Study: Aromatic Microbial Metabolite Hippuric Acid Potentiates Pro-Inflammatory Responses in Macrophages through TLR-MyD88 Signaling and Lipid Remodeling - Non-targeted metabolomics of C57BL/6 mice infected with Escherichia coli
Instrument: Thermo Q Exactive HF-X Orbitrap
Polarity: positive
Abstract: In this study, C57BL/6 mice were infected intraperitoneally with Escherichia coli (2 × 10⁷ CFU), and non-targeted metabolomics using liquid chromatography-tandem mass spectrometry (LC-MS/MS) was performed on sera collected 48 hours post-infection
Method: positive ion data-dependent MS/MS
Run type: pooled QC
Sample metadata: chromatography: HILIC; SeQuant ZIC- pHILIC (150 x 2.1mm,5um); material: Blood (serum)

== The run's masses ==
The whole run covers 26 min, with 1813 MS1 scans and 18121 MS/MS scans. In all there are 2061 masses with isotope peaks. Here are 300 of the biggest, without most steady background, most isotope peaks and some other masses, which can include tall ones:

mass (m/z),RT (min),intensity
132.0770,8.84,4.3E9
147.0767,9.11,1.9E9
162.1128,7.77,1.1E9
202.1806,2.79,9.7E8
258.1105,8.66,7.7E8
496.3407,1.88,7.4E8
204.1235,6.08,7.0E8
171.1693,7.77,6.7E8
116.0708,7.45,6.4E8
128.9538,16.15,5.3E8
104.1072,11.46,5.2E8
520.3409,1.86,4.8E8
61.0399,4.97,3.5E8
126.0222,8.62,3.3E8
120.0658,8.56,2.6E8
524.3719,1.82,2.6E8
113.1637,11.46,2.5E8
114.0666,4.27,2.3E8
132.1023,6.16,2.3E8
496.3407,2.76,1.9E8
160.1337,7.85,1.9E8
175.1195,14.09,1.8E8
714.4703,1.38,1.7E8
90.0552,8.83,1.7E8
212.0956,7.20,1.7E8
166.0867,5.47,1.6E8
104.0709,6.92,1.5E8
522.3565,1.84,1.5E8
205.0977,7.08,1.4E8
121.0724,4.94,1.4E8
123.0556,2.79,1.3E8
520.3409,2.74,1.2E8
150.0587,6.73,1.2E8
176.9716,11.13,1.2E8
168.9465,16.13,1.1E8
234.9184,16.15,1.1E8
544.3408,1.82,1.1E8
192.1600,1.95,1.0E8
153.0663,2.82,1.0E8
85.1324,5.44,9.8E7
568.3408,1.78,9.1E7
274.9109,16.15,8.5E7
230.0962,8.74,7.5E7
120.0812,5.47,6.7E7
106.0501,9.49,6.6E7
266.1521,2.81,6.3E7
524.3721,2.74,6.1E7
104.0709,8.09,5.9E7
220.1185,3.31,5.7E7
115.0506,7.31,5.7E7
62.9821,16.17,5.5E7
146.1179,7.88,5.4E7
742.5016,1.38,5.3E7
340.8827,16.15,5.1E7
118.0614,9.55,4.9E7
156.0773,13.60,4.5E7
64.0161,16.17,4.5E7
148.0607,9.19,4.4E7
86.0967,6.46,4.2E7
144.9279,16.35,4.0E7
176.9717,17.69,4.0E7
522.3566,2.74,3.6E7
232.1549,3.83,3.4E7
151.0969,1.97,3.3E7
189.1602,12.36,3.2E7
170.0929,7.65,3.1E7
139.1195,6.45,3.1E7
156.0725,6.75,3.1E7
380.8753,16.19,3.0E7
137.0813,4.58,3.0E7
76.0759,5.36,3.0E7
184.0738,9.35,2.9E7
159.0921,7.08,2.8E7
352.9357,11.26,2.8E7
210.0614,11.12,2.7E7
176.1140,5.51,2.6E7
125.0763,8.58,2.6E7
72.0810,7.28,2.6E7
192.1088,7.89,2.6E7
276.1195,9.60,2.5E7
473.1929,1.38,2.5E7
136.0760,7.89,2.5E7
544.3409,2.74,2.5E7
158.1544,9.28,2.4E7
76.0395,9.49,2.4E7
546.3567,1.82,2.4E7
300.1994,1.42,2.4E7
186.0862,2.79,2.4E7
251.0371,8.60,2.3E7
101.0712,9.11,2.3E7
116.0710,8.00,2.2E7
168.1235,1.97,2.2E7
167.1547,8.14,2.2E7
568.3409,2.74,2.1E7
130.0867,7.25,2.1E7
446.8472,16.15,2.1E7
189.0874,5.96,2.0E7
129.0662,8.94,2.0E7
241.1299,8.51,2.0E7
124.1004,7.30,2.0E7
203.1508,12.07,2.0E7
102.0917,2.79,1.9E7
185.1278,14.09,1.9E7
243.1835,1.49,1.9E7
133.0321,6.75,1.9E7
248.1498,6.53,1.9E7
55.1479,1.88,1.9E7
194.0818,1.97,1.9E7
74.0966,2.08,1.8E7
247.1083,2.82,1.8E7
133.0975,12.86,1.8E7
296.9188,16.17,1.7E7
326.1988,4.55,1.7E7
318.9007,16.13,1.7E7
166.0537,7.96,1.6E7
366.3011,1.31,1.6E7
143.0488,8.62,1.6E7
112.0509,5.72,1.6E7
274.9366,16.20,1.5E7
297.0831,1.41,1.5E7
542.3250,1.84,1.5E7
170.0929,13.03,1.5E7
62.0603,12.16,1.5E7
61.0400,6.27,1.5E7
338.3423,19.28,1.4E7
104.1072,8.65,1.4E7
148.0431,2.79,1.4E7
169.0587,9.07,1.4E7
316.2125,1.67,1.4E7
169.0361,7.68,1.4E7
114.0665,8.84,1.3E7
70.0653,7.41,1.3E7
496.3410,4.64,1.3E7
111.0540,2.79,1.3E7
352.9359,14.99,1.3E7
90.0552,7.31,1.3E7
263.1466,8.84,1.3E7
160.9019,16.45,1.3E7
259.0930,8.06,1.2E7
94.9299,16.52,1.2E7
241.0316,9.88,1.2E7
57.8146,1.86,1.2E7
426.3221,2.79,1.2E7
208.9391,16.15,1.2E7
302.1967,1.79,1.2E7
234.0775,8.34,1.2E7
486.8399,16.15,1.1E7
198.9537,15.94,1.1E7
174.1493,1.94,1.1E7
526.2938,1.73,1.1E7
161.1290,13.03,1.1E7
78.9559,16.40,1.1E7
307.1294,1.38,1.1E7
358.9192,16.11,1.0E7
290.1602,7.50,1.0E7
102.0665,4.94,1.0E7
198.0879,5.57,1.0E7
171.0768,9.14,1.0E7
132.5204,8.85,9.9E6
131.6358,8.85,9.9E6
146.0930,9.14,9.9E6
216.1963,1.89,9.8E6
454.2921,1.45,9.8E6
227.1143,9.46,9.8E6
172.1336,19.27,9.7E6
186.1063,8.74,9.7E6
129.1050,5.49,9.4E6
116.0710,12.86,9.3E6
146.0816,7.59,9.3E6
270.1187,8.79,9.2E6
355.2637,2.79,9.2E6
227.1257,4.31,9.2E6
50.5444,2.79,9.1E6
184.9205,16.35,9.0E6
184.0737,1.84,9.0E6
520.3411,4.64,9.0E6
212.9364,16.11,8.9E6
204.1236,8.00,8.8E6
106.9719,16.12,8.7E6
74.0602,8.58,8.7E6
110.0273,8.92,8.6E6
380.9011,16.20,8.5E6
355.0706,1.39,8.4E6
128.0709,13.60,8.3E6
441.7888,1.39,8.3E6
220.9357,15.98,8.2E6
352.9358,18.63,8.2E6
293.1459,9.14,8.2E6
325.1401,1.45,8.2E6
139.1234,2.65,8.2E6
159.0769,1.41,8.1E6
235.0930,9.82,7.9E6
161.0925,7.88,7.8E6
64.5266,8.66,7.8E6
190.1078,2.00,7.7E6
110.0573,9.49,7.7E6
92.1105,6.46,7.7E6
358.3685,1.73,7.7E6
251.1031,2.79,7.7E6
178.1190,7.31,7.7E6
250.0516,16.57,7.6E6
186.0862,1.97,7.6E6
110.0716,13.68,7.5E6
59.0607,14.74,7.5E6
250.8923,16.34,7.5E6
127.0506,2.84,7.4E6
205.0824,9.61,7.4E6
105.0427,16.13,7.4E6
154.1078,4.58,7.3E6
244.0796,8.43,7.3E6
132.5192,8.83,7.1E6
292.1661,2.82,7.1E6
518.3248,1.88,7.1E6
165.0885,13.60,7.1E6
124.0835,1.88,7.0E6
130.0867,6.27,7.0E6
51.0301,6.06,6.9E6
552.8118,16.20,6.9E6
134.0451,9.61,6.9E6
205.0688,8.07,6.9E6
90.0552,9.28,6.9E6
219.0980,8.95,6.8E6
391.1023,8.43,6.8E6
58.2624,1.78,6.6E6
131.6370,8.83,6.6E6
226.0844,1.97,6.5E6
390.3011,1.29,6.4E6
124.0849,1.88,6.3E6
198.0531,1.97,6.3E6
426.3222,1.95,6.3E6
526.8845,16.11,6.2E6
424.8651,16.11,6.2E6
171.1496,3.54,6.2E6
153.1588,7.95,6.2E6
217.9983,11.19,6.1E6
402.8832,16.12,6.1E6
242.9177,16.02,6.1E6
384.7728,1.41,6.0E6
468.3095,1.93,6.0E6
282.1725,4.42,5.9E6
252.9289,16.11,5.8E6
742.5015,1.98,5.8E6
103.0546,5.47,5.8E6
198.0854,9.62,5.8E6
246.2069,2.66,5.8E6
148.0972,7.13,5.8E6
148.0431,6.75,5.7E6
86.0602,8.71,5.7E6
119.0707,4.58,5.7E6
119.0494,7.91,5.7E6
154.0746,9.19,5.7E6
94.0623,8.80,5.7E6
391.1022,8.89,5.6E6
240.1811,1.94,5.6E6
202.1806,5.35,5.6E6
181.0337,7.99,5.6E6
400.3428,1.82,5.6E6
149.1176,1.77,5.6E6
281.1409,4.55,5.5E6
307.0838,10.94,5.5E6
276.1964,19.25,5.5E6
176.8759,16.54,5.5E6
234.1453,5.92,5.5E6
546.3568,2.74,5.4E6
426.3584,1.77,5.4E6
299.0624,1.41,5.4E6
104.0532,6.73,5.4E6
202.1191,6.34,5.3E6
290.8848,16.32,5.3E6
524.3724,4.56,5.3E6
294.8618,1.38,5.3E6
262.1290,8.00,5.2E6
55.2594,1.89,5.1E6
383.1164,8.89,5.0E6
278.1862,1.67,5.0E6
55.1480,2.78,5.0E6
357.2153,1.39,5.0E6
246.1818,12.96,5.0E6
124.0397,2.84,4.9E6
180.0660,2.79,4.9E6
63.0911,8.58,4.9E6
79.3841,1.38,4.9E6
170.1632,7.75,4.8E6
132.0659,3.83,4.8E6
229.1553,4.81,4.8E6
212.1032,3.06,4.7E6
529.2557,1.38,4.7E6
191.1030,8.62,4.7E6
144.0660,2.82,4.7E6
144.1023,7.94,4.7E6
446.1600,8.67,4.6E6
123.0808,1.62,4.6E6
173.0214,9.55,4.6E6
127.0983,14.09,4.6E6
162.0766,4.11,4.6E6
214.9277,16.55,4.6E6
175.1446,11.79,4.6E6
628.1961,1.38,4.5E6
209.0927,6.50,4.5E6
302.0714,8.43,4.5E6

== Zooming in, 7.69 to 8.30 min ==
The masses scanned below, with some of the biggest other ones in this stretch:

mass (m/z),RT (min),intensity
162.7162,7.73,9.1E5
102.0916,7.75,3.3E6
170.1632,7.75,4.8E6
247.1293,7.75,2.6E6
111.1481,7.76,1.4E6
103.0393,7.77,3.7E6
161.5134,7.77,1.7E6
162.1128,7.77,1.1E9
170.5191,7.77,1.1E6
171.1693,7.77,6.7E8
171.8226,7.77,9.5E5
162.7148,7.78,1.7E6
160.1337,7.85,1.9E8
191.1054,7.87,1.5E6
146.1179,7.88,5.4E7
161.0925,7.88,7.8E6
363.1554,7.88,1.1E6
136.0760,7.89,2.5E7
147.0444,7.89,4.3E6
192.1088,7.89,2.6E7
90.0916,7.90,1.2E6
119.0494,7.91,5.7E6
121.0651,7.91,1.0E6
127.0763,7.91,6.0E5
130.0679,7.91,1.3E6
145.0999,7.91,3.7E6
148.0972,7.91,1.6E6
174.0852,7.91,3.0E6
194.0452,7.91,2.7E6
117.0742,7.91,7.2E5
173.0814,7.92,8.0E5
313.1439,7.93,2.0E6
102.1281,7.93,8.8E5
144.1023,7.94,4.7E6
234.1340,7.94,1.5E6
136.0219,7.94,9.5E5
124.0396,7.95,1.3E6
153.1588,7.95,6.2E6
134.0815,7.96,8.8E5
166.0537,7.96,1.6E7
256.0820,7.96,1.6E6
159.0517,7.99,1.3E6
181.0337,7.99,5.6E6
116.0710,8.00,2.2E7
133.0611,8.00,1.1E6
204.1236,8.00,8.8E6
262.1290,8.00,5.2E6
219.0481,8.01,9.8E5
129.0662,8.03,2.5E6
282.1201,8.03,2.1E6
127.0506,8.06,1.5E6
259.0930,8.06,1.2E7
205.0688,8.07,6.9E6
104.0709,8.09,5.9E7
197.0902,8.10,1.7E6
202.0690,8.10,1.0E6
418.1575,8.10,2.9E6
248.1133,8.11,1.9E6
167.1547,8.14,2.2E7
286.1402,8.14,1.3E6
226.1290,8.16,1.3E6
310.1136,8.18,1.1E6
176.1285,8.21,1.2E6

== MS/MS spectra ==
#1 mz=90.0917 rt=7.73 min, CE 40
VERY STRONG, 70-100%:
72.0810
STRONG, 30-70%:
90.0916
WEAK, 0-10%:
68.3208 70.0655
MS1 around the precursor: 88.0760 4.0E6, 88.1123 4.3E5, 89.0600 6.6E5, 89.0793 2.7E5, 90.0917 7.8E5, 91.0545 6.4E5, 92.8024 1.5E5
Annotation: Composition C4H12NO+; not identified further. May be an in-source fragment. Confidence 1.00.

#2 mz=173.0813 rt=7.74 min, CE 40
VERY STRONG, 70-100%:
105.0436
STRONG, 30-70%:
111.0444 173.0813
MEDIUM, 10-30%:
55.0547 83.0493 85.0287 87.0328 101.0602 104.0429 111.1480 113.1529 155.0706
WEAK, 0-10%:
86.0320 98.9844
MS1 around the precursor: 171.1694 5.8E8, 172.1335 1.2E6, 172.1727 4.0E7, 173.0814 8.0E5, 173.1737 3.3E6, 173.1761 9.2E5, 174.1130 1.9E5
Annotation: Best ion formula, uncertain: C8H13O4+. May be an in-source fragment. The spectrum may be mixed.

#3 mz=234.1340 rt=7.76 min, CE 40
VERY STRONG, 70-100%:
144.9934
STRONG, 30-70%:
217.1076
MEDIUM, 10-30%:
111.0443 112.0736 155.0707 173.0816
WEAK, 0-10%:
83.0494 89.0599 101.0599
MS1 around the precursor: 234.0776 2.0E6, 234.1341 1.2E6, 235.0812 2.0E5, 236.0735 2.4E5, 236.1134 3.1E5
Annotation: Composition C10H20NO5+; not identified further. The spectrum may be mixed.

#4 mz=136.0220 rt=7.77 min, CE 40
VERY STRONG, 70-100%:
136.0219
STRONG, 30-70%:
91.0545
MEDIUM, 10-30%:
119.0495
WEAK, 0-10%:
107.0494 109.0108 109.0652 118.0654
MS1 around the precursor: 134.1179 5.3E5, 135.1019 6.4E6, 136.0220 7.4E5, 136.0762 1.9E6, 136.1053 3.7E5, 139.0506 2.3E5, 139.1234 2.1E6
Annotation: Best ion formula, uncertain: C7H6NS+. The spectrum may be mixed.

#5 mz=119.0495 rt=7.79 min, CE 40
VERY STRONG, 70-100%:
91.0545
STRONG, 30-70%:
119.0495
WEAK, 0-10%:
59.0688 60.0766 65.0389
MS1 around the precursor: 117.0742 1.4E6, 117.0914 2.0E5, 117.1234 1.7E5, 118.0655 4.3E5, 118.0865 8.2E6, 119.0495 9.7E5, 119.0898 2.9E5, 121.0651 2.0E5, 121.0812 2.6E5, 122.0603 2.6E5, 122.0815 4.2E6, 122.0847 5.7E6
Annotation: Composition C8H7O+; not identified further. Confidence 1.00.
Possible structures (probability):
  Phenylacetic acid, O=C(O)Cc1ccccc1 as [M+H-H2O]+, p=28%
  Benzofuran, c1ccc2occc2c1 as [M+H]+, p=7%
  not listed, p=65%

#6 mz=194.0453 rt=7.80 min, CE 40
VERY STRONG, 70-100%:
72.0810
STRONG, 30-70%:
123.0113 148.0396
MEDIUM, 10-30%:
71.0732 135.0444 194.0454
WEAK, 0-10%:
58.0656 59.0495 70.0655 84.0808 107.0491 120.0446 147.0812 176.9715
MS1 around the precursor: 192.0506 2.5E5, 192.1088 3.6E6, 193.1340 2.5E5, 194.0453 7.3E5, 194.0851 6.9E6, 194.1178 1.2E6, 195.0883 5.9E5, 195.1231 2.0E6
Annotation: Composition C9H8NO4+; not identified further. The spectrum may be mixed.

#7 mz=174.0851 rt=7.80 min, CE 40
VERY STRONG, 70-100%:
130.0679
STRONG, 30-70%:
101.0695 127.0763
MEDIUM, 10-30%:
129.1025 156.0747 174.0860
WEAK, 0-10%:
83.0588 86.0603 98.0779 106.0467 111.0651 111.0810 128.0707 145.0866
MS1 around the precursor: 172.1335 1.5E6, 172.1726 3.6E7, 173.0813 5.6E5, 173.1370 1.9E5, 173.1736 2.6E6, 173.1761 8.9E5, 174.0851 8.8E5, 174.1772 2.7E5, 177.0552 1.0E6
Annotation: Mass differences fit H2O to 156.0747.

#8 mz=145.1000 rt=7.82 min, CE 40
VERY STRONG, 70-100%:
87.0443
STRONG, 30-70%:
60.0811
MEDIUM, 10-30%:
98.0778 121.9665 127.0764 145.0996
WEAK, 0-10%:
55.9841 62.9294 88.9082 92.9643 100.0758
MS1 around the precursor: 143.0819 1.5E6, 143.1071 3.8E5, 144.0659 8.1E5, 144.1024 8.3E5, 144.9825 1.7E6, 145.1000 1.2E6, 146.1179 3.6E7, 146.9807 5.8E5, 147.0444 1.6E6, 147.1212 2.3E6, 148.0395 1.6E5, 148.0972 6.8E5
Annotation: Not annotated. The spectrum may be mixed.

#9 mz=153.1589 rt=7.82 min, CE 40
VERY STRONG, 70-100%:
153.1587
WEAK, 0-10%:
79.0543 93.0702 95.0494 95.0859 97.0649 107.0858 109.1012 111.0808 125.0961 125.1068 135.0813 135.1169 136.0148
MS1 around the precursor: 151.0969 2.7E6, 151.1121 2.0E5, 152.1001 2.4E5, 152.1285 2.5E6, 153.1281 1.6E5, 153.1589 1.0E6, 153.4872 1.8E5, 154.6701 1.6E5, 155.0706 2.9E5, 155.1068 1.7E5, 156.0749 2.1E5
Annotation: No confident match or formula.

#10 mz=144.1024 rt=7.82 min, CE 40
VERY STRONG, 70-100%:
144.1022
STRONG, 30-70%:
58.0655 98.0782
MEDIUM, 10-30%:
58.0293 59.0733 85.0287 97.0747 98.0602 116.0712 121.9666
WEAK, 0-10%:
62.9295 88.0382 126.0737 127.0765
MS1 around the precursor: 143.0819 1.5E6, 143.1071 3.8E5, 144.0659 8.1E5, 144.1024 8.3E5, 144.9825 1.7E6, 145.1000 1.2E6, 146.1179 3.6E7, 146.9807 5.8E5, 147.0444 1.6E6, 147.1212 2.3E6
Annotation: Composition C7H14NO2+; not identified further. Confidence 1.00.
Possible structures for C7H14NO2 [M]+ (probability):
  4-(trimethylammonio)but-2-enoate, C[N+](C)(C)CC=CC(=O)O, p=13%
  not listed, p=87%

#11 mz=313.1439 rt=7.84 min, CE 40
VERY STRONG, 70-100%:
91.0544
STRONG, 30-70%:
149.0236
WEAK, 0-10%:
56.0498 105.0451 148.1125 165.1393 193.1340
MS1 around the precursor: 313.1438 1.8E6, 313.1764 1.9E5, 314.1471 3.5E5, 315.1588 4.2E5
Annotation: [M+H]+ of C19H20O4; probably Benzyl butyl phthalate, CCCCOC(=O)c1ccccc1C(=O)OCc1ccccc1 or a near isomer. Confidence 0.85.

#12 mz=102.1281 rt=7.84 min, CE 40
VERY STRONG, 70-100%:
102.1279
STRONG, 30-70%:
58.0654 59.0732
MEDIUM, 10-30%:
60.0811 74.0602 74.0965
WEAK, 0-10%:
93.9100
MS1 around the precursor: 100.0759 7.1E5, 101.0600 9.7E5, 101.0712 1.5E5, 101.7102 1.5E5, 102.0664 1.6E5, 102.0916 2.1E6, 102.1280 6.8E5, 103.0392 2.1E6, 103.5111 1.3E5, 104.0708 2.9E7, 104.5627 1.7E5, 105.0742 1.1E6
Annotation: Likely formula C6H15N ([M+H]+, ion C6H16N+). Confidence 0.81. The spectrum may be mixed.
Possible structures (probability):
  trimethyl(propyl)azanium, CCC[N+](C)(C)C as [M]+, p=8%
  Triethylamine, CCN(CC)CC as [M+H]+, p=3%
  not listed, p=89%

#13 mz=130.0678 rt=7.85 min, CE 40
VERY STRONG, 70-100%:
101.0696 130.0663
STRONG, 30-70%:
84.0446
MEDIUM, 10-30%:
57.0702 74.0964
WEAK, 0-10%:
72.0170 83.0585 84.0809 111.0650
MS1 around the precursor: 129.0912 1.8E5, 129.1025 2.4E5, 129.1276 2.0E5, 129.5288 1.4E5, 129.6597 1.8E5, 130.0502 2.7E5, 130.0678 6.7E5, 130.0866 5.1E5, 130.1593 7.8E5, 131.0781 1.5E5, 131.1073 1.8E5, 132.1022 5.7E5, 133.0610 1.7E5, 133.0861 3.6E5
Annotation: Fragments with one fitting formula: 84.0809 C5H10N+, 57.0702 C4H9+. The spectrum may be mixed.

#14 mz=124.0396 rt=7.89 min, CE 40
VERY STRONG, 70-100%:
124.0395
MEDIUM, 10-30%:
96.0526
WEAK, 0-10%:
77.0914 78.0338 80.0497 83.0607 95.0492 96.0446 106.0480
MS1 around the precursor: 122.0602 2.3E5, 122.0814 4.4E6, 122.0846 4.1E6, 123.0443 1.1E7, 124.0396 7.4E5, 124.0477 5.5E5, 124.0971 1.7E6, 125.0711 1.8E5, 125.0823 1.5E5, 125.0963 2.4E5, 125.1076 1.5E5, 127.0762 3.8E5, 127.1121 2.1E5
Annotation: Best ion formula, uncertain: C6H6NO2+. The spectrum may be mixed.

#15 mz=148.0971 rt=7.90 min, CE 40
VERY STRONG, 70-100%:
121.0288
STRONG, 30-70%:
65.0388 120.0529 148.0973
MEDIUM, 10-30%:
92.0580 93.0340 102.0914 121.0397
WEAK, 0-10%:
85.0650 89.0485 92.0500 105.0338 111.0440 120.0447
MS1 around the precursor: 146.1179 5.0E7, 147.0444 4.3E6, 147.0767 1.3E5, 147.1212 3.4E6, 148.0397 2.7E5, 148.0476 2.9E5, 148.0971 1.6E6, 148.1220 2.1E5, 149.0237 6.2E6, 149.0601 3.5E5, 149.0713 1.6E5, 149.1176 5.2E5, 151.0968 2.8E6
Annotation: Composition C6H14NO3+; not identified further. Some main peaks are unassigned, so the spectrum may be mixed.

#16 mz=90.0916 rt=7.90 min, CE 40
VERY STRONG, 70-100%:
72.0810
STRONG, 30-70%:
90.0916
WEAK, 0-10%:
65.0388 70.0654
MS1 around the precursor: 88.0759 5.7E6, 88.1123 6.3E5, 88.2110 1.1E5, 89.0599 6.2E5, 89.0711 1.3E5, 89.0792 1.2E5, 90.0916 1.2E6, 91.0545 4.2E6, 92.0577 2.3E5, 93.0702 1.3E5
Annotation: Composition C4H12NO+; not identified further. May be an in-source fragment. Confidence 1.00.

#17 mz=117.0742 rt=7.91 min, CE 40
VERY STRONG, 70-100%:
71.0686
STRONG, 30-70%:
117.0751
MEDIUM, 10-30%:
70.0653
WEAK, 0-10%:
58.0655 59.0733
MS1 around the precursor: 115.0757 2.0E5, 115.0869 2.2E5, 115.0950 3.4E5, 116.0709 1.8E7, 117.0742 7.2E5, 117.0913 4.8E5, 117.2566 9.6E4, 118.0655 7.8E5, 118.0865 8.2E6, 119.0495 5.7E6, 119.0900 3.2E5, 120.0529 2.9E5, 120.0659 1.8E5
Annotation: Composition C5H10NO2+; not identified further. What was isolated is the M+1 isotope of that ion.

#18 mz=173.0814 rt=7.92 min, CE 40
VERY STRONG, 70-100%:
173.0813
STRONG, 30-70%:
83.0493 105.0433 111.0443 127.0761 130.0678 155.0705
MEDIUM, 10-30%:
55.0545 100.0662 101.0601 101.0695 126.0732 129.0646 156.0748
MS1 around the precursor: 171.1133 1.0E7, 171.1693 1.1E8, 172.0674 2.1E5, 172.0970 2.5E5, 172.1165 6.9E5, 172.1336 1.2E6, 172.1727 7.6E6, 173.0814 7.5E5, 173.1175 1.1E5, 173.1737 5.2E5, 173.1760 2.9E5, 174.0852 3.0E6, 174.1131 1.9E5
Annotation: Mass differences fit H2O to 155.0705, CH2O2 to 127.0761. Fragments with one fitting formula: 155.0705 C8H11O3+, 127.0761 C7H11O2+, 111.0443 C6H7O2+, 101.0601 C5H9O2+, 83.0493 C5H7O+. The spectrum may be mixed.

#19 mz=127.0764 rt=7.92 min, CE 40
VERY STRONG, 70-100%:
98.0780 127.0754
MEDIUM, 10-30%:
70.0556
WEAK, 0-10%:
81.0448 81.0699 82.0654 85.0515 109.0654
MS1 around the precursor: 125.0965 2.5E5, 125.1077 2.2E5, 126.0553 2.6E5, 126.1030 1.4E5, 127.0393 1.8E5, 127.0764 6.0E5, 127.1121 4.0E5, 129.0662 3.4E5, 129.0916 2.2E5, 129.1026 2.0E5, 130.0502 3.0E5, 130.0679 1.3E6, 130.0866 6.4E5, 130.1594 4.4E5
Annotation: Fragments with one fitting formula: 109.0654 C7H9O+, 81.0699 C6H9+.

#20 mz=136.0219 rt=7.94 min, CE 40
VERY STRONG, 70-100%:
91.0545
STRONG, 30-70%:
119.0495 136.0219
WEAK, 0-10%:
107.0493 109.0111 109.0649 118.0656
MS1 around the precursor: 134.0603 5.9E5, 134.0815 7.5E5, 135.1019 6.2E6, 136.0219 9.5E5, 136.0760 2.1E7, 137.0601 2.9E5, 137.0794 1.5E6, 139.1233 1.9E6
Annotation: Best ion formula, uncertain: C7H6NS+. Some main peaks are unassigned, so the spectrum may be mixed. The spectrum may be mixed.

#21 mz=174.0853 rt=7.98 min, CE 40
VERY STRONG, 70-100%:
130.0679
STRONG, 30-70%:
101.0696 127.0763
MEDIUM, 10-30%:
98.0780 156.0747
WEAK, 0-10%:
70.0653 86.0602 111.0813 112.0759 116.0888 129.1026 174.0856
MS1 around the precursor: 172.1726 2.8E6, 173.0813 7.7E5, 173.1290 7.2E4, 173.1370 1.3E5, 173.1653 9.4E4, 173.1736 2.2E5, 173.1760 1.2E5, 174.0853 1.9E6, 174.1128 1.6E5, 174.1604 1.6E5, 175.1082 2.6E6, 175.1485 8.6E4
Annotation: Mass differences fit H2O to 156.0747.

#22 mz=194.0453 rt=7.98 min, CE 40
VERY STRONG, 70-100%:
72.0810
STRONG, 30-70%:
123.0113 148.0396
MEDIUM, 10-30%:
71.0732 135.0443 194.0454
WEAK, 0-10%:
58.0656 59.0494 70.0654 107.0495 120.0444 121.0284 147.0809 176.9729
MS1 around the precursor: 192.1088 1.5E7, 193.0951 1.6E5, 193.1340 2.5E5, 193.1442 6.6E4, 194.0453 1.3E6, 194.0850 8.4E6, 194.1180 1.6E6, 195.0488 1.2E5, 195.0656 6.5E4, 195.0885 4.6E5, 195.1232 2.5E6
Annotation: Composition C9H8NO4+; not identified further. The spectrum may be mixed.

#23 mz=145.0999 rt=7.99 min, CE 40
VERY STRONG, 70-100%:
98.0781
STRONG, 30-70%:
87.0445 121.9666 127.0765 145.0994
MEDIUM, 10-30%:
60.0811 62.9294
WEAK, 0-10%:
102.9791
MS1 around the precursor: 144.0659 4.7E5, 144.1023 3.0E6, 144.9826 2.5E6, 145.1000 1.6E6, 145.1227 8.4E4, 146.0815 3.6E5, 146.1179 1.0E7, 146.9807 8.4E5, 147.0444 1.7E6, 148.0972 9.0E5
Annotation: No annotation. The spectrum may be mixed.

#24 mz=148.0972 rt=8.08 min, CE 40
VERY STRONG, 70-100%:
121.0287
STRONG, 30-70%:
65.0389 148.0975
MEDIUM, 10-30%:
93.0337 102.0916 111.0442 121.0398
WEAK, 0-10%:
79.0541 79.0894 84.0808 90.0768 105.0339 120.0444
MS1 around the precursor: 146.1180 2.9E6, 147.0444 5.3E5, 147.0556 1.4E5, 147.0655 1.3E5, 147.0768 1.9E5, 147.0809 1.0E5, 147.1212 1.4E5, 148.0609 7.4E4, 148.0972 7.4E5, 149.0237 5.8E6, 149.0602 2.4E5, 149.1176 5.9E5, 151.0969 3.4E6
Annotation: Composition C6H14NO3+; not identified further. Some main peaks are unassigned, so the spectrum may be mixed.

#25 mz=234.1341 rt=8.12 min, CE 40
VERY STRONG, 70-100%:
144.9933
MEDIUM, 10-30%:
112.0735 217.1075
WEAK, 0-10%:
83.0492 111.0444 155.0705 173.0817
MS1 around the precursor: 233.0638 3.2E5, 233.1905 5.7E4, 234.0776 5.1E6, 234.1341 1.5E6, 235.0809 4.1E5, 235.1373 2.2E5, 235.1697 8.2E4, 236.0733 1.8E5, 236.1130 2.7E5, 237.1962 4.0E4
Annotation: Composition C10H20NO5+; not identified further. The spectrum may be mixed.

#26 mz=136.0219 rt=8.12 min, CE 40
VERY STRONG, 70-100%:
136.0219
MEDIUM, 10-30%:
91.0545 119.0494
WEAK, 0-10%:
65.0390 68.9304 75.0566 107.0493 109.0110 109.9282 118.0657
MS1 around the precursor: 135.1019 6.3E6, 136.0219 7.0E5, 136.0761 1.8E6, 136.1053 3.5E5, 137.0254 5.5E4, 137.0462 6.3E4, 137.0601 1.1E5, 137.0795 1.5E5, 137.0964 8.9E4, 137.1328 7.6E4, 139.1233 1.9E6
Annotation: Best ion formula, uncertain: C7H6NS+. The spectrum may be mixed.

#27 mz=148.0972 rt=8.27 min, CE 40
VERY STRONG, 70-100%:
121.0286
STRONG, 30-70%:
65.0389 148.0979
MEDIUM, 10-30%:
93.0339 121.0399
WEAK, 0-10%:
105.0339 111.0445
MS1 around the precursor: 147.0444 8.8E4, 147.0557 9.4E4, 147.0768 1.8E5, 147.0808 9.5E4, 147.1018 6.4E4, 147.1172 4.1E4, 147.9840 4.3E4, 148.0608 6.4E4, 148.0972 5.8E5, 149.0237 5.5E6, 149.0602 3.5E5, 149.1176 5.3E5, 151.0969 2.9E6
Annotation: Composition C6H14NO3+; not identified further. Some main peaks are unassigned, so the spectrum may be mixed.

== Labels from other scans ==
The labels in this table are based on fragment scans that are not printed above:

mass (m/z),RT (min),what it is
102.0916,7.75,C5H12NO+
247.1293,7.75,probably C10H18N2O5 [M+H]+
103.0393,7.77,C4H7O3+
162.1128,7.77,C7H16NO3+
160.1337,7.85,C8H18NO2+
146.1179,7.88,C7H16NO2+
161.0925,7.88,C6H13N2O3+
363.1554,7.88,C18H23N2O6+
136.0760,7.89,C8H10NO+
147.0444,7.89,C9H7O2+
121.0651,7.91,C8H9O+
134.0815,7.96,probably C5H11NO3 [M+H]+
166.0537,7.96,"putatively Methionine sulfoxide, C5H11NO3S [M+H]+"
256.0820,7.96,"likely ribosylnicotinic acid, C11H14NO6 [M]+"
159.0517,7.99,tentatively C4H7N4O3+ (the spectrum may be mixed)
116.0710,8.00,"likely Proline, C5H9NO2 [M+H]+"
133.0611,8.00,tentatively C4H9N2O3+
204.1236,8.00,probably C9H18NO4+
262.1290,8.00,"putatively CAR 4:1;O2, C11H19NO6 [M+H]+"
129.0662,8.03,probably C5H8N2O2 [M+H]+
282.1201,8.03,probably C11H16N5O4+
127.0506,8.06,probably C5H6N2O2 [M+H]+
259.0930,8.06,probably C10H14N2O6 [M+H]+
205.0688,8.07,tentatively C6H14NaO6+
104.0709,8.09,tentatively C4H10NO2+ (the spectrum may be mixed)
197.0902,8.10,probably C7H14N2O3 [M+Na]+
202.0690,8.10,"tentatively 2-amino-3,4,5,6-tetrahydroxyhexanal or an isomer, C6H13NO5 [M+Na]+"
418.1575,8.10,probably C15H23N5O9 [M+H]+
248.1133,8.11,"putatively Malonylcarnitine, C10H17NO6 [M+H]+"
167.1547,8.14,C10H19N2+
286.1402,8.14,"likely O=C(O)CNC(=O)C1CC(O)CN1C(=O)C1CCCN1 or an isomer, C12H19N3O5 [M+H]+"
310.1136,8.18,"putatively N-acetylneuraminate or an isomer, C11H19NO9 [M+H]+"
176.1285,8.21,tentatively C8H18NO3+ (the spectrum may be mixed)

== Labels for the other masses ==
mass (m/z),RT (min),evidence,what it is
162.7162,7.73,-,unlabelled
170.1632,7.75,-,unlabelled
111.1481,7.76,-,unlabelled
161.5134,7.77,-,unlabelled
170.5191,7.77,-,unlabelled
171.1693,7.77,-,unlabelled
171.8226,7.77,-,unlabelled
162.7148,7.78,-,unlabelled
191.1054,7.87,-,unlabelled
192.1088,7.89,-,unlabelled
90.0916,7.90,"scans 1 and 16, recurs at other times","C4H12NO+ (perhaps background, or a peak's tail)"
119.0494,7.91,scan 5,C8H7O+
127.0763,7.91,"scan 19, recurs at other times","unlabelled (perhaps background, or a peak's tail)"
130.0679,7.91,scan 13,unlabelled
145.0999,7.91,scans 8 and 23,unlabelled
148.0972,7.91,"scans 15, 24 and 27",probably C6H14NO3+ (the spectrum may be mixed)
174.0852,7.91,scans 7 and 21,unlabelled
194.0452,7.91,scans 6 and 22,probably C9H8NO4+ (the spectrum may be mixed)
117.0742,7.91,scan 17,perhaps an isotope peak of C5H10NO2+
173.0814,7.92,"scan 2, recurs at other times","tentatively C8H13O4+ (the spectrum may be mixed) (perhaps background, or a peak's tail)"
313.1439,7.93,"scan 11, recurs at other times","likely Benzyl butyl phthalate or an isomer, C19H20O4 [M+H]+, usually a lab contaminant (perhaps background, or a peak's tail)"
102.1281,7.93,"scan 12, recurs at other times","probably C6H15N [M+H]+ (the spectrum may be mixed) (perhaps background, or a peak's tail)"
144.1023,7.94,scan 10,C7H14NO2+
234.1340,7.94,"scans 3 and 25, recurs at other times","probably C10H20NO5+ (the spectrum may be mixed) (perhaps background, or a peak's tail)"
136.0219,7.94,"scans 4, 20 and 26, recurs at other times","tentatively C7H6NS+ (the spectrum may be mixed) (perhaps background, or a peak's tail)"
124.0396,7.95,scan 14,tentatively C6H6NO2+ (the spectrum may be mixed)
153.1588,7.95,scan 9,unlabelled
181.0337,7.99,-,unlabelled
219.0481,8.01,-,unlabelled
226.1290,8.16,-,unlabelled